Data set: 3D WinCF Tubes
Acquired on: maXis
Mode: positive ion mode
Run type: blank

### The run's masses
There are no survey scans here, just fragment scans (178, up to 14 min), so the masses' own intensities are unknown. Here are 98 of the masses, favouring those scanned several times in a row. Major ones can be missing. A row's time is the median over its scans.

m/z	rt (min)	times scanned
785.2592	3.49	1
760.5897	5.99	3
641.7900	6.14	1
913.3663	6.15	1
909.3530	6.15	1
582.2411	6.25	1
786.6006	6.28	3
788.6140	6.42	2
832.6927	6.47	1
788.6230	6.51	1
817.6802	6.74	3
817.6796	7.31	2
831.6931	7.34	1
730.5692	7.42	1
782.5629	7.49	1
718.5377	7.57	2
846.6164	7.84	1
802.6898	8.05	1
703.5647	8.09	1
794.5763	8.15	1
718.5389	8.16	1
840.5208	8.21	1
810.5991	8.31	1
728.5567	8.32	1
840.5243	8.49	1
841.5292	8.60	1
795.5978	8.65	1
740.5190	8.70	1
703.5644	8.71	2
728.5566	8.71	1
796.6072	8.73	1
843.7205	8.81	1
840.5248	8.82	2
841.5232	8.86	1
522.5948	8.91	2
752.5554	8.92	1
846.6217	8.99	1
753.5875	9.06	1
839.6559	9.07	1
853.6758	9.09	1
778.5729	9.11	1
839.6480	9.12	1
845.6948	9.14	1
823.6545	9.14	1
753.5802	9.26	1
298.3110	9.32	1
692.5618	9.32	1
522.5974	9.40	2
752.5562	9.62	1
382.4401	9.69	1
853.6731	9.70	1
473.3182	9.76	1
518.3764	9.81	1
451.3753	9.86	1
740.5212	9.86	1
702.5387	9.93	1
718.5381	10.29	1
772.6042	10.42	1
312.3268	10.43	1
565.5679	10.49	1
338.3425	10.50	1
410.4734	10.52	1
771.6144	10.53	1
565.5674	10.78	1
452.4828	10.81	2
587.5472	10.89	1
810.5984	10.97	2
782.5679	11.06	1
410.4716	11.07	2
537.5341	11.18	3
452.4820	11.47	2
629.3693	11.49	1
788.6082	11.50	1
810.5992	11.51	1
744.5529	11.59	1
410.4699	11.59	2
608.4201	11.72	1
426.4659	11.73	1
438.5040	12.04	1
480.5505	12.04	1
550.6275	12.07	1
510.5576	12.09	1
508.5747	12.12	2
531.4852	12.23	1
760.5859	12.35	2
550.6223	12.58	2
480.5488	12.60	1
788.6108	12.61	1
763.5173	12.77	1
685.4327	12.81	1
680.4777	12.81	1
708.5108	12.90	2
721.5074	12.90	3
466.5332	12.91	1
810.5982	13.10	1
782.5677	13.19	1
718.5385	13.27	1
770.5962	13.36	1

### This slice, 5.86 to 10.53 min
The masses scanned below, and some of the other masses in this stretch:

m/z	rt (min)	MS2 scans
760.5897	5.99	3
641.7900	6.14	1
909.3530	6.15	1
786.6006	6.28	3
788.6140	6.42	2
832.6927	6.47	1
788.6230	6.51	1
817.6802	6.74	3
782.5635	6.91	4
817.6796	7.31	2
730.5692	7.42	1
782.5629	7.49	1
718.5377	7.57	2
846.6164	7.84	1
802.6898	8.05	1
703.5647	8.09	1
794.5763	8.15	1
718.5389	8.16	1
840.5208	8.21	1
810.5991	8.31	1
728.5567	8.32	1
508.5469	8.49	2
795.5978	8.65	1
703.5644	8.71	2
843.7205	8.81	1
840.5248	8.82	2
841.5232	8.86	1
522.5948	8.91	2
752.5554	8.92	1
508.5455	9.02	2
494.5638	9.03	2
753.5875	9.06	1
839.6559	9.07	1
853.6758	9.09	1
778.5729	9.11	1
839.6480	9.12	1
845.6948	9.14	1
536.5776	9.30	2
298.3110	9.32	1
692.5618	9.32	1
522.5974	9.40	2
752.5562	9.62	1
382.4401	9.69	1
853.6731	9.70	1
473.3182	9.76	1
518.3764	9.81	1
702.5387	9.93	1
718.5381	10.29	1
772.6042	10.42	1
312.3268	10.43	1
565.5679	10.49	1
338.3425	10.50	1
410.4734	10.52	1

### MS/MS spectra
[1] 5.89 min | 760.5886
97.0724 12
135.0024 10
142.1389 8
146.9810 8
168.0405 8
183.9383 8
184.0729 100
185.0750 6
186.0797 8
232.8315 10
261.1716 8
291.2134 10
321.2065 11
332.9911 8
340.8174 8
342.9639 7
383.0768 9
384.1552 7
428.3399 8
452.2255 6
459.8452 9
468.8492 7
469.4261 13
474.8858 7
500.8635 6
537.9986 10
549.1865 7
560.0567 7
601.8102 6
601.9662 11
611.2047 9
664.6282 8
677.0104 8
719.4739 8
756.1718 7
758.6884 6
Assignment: Likely the lipid PC 34:1 (C42H82NO8P, [M+H]+). Confidence 0.74.
Fragment ions:
  469.4261: C29H57O4+
  321.2065: C19H29O4+
  291.2134: C15H31O5+
  168.0405: C4H11NO4P+

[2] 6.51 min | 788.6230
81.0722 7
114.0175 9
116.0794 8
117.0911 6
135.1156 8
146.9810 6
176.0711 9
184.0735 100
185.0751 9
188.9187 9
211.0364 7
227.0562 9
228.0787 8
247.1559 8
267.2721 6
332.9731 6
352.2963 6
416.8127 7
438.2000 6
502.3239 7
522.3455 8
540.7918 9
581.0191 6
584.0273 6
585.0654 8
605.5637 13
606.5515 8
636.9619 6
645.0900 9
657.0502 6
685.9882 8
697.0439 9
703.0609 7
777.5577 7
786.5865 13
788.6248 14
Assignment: Likely the lipid PC 36:1 (C44H86NO8P, [M+H]+). A better scan would help confirm this. Confidence 0.74.
Fragment ions:
  606.5515: C35H77NO4P+
  502.3239: C26H49NO6P+
  176.0711: C10H10NO2+
  135.1156: C10H15+
  117.0911: C6H13O2+
  114.0175: C4H4NO3+

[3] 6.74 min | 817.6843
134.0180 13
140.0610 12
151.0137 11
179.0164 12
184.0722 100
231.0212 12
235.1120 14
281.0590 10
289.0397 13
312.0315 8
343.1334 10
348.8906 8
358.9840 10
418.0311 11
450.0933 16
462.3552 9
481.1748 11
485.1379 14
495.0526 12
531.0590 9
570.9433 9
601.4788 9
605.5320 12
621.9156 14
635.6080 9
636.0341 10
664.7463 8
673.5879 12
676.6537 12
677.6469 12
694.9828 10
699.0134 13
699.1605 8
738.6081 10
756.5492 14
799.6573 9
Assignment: Ion formula probably C46H94N2O7P+. A better scan would help confirm this.

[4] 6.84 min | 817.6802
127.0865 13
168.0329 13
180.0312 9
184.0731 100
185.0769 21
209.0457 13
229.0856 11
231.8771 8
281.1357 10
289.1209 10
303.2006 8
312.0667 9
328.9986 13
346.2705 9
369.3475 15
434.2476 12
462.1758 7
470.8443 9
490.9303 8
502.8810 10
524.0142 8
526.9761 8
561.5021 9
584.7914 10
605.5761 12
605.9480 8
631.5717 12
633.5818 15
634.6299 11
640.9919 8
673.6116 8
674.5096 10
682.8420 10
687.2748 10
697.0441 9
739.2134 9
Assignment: A weak lead: PC O-38:2, C46H90NO7P, [M+NH4]+. Confidence 0.63.
Fragment ions:
  674.5096: C37H73NO7P+
  634.6299: C45H80N+
  633.5818: C41H77O4+
  229.0856: C14H13O3+
  127.0865: C6H11N2O+

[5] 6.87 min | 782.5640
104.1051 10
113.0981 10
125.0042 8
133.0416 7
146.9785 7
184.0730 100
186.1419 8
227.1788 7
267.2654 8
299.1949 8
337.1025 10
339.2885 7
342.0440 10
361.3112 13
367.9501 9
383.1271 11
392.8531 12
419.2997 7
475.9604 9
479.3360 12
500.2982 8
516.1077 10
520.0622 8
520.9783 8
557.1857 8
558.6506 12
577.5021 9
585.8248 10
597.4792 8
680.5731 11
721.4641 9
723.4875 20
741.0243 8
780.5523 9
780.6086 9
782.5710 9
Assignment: A weak lead: PC 36:4, C44H80NO8P, [M+H]+. A better scan would help confirm this. Confidence 0.68.
Fragment ions:
  782.5710: precursor
  723.4875: C41H72O8P+ (C3H9N lost)
  680.5731: C41H79NO4P+
  597.4792: C32H70O7P+
  361.3112: C24H41O2+
  339.2885: C21H39O3+
  299.1949: C13H32O5P+
  267.2654: C18H35O+
  227.1788: C17H23+

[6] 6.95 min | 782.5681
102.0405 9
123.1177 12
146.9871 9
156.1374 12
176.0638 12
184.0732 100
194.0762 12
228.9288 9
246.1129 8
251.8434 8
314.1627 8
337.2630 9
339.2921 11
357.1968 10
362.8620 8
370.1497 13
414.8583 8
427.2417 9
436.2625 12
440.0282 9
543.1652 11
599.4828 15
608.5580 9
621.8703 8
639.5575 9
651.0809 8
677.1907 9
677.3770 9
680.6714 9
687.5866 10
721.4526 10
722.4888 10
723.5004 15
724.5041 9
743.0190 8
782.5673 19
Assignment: Likely the lipid PC 36:4 (C44H80NO8P, [M+H]+). Confidence 0.74.
Fragment ions:
  782.5673: precursor
  687.5866: C44H79O5+ (H2NO3P lost)
  608.5580: C38H74NO4+
  436.2625: C24H39NO4P+
  246.1129: C14H16NO3+
  156.1374: C9H18NO+
  123.1177: C9H15+

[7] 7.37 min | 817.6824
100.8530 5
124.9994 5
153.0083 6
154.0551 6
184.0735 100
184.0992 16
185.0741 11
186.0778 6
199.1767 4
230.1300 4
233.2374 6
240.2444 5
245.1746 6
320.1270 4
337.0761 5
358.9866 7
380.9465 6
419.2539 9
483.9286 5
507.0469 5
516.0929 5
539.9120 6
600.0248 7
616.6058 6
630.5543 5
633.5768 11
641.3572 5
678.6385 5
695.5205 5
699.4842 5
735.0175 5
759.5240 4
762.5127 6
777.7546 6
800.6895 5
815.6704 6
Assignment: A weak lead: PC O-38:2, C46H90NO7P, [M+NH4]+. A better scan would help confirm this. Confidence 0.69.
Fragment ions:
  678.6385: C43H84NO4+
  630.5543: C37H77NO4P+
  245.1746: C13H25O4+
  124.9994: C2H6O4P+

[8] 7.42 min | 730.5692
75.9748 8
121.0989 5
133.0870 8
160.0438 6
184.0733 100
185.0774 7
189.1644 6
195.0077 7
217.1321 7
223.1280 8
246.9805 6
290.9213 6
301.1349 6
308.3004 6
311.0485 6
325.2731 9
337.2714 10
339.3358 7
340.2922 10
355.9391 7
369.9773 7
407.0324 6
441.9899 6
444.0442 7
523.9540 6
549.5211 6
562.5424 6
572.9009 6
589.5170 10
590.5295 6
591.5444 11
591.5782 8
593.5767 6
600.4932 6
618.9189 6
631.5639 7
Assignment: Ion formula probably C41H81NO7P+.
Fragment ions:
  631.5639: C41H75O4+
  591.5444: C35H76O4P+
  589.5170: C38H69O4+
  549.5211: C36H69O3+
  337.2714: C21H37O3+
  325.2731: C20H37O3+
  189.1644: C14H21+

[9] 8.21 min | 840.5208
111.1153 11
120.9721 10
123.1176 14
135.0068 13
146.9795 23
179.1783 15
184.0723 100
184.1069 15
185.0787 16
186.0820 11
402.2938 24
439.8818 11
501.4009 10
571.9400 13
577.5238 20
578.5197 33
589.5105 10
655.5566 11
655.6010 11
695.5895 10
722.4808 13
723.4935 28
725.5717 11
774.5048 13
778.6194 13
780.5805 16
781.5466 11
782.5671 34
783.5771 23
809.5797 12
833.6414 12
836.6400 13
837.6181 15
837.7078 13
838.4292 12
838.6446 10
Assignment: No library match. No formula scored well. Low-mass fragments fit 123.1176 C9H15+, 111.1153 C8H15+.

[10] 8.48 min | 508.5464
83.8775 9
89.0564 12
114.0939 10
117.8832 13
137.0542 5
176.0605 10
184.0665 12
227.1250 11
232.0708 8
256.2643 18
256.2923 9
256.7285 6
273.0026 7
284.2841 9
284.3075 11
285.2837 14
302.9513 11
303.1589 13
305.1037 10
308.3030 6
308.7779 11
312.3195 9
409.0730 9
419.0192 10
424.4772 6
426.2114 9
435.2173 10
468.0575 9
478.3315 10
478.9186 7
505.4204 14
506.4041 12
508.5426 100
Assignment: Ion formula probably C34H70NO+. A better scan would help confirm this.

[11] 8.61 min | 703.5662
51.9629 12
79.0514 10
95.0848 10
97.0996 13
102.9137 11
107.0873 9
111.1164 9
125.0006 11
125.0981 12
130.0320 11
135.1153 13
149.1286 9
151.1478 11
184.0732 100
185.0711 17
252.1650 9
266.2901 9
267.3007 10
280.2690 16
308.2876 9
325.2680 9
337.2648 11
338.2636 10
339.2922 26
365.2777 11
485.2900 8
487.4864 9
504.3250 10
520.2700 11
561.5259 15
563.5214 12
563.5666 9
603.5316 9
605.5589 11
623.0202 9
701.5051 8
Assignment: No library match. No formula scored well. Low-mass fragments fit 151.1478 C11H19+, 111.1164 C8H15+, 97.0996 C7H13+.

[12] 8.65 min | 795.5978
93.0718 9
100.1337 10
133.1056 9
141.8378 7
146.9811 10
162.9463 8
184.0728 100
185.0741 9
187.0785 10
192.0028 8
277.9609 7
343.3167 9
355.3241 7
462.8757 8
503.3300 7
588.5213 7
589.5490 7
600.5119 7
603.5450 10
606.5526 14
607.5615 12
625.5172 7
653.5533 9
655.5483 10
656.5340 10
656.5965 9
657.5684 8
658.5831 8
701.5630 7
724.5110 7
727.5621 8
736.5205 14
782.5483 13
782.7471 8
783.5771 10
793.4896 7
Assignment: Likely the lipid SM 40:5;O3 (C45H83N2O7P, [M+H]+). Confidence 0.74.
Fragment ions:
  736.5205: C42H75NO7P+ (C3H9N lost)
  656.5965: C43H78NO3+
  656.5340: C38H75NO5P+
  607.5615: C39H75O4+
  606.5526: C35H77NO4P+
  343.3167: C21H43O3+

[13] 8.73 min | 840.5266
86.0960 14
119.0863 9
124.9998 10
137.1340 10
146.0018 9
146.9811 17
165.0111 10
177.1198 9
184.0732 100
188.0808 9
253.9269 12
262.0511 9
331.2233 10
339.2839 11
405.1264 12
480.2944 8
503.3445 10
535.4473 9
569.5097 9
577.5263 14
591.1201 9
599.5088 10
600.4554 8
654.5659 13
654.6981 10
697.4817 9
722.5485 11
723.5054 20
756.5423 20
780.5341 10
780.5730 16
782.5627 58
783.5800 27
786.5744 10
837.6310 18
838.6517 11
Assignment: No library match. No formula scored well. Low-mass fragments fit 119.0863 C9H11+, 86.0960 C5H12N+.

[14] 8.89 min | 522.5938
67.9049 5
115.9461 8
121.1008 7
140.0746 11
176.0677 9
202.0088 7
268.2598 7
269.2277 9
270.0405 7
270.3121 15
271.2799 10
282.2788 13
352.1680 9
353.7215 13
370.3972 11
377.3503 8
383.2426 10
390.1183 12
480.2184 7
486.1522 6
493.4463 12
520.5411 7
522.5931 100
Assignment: Ion formula probably C36H76N+. A better scan would help confirm this.

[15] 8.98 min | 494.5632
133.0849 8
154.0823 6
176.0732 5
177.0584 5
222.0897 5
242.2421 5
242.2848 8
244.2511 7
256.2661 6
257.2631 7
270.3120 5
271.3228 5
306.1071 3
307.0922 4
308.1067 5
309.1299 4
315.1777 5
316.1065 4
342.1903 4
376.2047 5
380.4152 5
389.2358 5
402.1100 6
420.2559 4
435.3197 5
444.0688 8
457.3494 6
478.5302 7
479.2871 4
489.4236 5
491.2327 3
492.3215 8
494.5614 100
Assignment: Ion formula probably C34H72N+. A better scan would help confirm this.

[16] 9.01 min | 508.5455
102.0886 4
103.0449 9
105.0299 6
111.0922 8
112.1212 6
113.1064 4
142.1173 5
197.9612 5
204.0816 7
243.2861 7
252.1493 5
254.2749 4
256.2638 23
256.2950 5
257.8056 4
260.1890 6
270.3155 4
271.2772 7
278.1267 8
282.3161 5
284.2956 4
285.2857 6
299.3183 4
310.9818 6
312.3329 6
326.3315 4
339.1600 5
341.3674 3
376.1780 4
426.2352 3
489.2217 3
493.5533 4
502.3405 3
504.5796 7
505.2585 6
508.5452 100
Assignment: Ion formula probably C34H70NO+.

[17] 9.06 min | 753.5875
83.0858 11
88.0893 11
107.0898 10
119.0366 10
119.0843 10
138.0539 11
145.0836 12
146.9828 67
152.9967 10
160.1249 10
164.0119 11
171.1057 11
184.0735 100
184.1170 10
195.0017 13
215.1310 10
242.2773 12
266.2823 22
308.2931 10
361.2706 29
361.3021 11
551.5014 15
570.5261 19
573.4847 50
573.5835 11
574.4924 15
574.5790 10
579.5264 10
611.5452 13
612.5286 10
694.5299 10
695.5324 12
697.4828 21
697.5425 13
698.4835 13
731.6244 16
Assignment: Ion formula probably C43H82N2O6P+. A better scan would help confirm this. Confidence 0.71.
Fragment ions:
  695.5324: C41H76O6P+ (C2H6N2 lost)
  308.2931: C20H38NO+
  266.2823: C18H36N+
  146.9828: C4H4O4P+
  138.0539: C7H8NO2+
  119.0843: C9H11+
  83.0858: C6H11+

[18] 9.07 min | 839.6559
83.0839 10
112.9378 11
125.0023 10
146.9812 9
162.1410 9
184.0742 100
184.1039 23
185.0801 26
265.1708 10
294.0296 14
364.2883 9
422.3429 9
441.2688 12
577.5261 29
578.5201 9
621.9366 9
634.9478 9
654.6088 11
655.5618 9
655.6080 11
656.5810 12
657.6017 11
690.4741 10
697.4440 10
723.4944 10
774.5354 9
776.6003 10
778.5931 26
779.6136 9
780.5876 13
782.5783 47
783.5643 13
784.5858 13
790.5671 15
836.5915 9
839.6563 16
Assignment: Ion formula probably C48H92N2O7P+. A better scan would help confirm this.

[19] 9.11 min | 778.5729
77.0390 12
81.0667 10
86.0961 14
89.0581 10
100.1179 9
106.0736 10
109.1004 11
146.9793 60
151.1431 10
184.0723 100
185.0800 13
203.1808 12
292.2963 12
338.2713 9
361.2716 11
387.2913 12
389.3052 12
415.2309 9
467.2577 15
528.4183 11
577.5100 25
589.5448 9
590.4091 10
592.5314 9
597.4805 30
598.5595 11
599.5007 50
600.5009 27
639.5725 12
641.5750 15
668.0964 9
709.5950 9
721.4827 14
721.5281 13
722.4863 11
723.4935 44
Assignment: Ion formula probably C45H81NO7P+. Confidence 0.74. Likely class: Glycerophospholipids.
Fragment ions:
  639.5725: C43H75O3+
  599.5007: C39H67O4+
  592.5314: C37H70NO4+
  528.4183: C30H59NO4P+
  467.2577: C25H40O6P+
  389.3052: C25H41O3+
  361.2716: C23H37O3+
  185.0800: C9H13O4+
  109.1004: C8H13+
  86.0961: C5H12N+
  77.0390: C6H5+

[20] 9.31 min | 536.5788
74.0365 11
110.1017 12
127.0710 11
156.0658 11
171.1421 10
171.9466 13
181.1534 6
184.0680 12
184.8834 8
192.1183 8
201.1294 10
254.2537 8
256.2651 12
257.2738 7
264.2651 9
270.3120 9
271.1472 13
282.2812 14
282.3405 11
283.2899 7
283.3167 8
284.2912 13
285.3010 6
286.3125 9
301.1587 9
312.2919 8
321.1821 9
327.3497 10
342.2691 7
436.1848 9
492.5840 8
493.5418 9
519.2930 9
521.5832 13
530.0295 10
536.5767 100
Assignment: Ion formula probably C36H74NO+. A better scan would help confirm this.

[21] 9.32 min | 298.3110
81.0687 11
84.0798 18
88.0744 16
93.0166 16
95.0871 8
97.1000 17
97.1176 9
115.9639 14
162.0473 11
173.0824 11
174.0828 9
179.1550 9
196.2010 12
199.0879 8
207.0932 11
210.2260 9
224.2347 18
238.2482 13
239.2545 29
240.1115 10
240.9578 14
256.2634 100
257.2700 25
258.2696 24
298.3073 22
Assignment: Likely formula C19H39NO ([M+H]+, ion C19H40NO+). Confidence 0.74.
Fragment ions:
  298.3073: precursor
  256.2634: C16H34NO+ (C3H6 lost)
  224.2347: C15H30N+ (C4H10O lost)
  97.1000: C7H13+
  88.0744: C4H10NO+
  84.0798: C5H10N+
  81.0687: C6H9+

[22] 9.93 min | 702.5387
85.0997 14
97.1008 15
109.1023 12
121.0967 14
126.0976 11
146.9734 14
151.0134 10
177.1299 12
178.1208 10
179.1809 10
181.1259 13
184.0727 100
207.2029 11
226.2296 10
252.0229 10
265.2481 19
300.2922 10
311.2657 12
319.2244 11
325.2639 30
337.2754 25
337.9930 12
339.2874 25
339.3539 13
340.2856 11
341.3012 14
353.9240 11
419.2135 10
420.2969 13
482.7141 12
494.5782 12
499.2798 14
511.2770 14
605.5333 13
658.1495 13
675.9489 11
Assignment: Ion formula probably C39H77NO7P+. A better scan would help confirm this.

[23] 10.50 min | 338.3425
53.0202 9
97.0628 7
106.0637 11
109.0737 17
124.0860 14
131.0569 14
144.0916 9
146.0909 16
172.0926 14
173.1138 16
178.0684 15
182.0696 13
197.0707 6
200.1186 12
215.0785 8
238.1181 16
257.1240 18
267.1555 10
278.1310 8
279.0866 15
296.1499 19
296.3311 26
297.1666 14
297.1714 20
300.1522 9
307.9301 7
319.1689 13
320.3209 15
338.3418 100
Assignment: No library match. No formula scored well. Mass differences fit C2H2O to 296.3311.

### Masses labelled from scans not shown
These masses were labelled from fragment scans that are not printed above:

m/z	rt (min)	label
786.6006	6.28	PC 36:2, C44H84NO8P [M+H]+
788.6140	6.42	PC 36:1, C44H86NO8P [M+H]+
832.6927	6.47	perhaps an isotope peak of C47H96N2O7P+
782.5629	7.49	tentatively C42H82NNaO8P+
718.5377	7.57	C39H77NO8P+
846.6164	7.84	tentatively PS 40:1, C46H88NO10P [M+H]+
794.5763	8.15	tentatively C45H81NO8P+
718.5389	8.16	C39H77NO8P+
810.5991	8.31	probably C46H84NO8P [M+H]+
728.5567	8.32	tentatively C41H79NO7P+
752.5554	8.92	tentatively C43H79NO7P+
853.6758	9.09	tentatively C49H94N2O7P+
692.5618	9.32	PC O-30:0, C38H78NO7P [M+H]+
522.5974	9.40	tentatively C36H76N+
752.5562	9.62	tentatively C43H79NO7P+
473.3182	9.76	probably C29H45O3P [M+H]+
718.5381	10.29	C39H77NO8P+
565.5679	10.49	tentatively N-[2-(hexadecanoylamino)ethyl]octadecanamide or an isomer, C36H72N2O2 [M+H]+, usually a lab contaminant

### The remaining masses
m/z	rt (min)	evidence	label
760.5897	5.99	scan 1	likely PC 34:1, C42H82NO8P [M+H]+
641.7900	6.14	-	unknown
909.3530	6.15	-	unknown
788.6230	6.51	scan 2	likely PC 36:1, C44H86NO8P [M+H]+
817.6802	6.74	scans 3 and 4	tentatively PC O-38:2, C46H90NO7P [M+NH4]+
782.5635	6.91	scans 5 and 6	likely PC 36:4, C44H80NO8P [M+H]+
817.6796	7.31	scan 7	tentatively PC O-38:2, C46H90NO7P [M+NH4]+
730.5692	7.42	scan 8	tentatively C41H81NO7P+
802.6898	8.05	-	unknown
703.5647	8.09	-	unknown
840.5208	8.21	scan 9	unknown
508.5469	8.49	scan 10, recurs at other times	tentatively C34H70NO+ (perhaps background, or a peak's tail)
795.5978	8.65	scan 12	likely SM 40:5;O3, C45H83N2O7P [M+H]+
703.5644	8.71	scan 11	unknown
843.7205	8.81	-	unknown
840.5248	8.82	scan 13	unknown
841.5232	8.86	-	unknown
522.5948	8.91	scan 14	tentatively C36H76N+
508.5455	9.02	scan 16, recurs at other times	tentatively C34H70NO+ (perhaps background, or a peak's tail)
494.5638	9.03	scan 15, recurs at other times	tentatively C34H72N+ (perhaps background, or a peak's tail)
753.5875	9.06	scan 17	tentatively C43H82N2O6P+
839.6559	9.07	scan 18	tentatively C48H92N2O7P+
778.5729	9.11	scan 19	tentatively C45H81NO7P+
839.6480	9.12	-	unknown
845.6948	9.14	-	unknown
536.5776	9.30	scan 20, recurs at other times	tentatively C36H74NO+ (perhaps background, or a peak's tail)
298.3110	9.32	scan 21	probably C19H39NO [M+H]+
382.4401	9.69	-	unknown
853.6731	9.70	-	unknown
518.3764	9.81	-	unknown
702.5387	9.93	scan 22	tentatively C39H77NO7P+
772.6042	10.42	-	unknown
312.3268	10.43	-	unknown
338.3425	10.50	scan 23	unknown
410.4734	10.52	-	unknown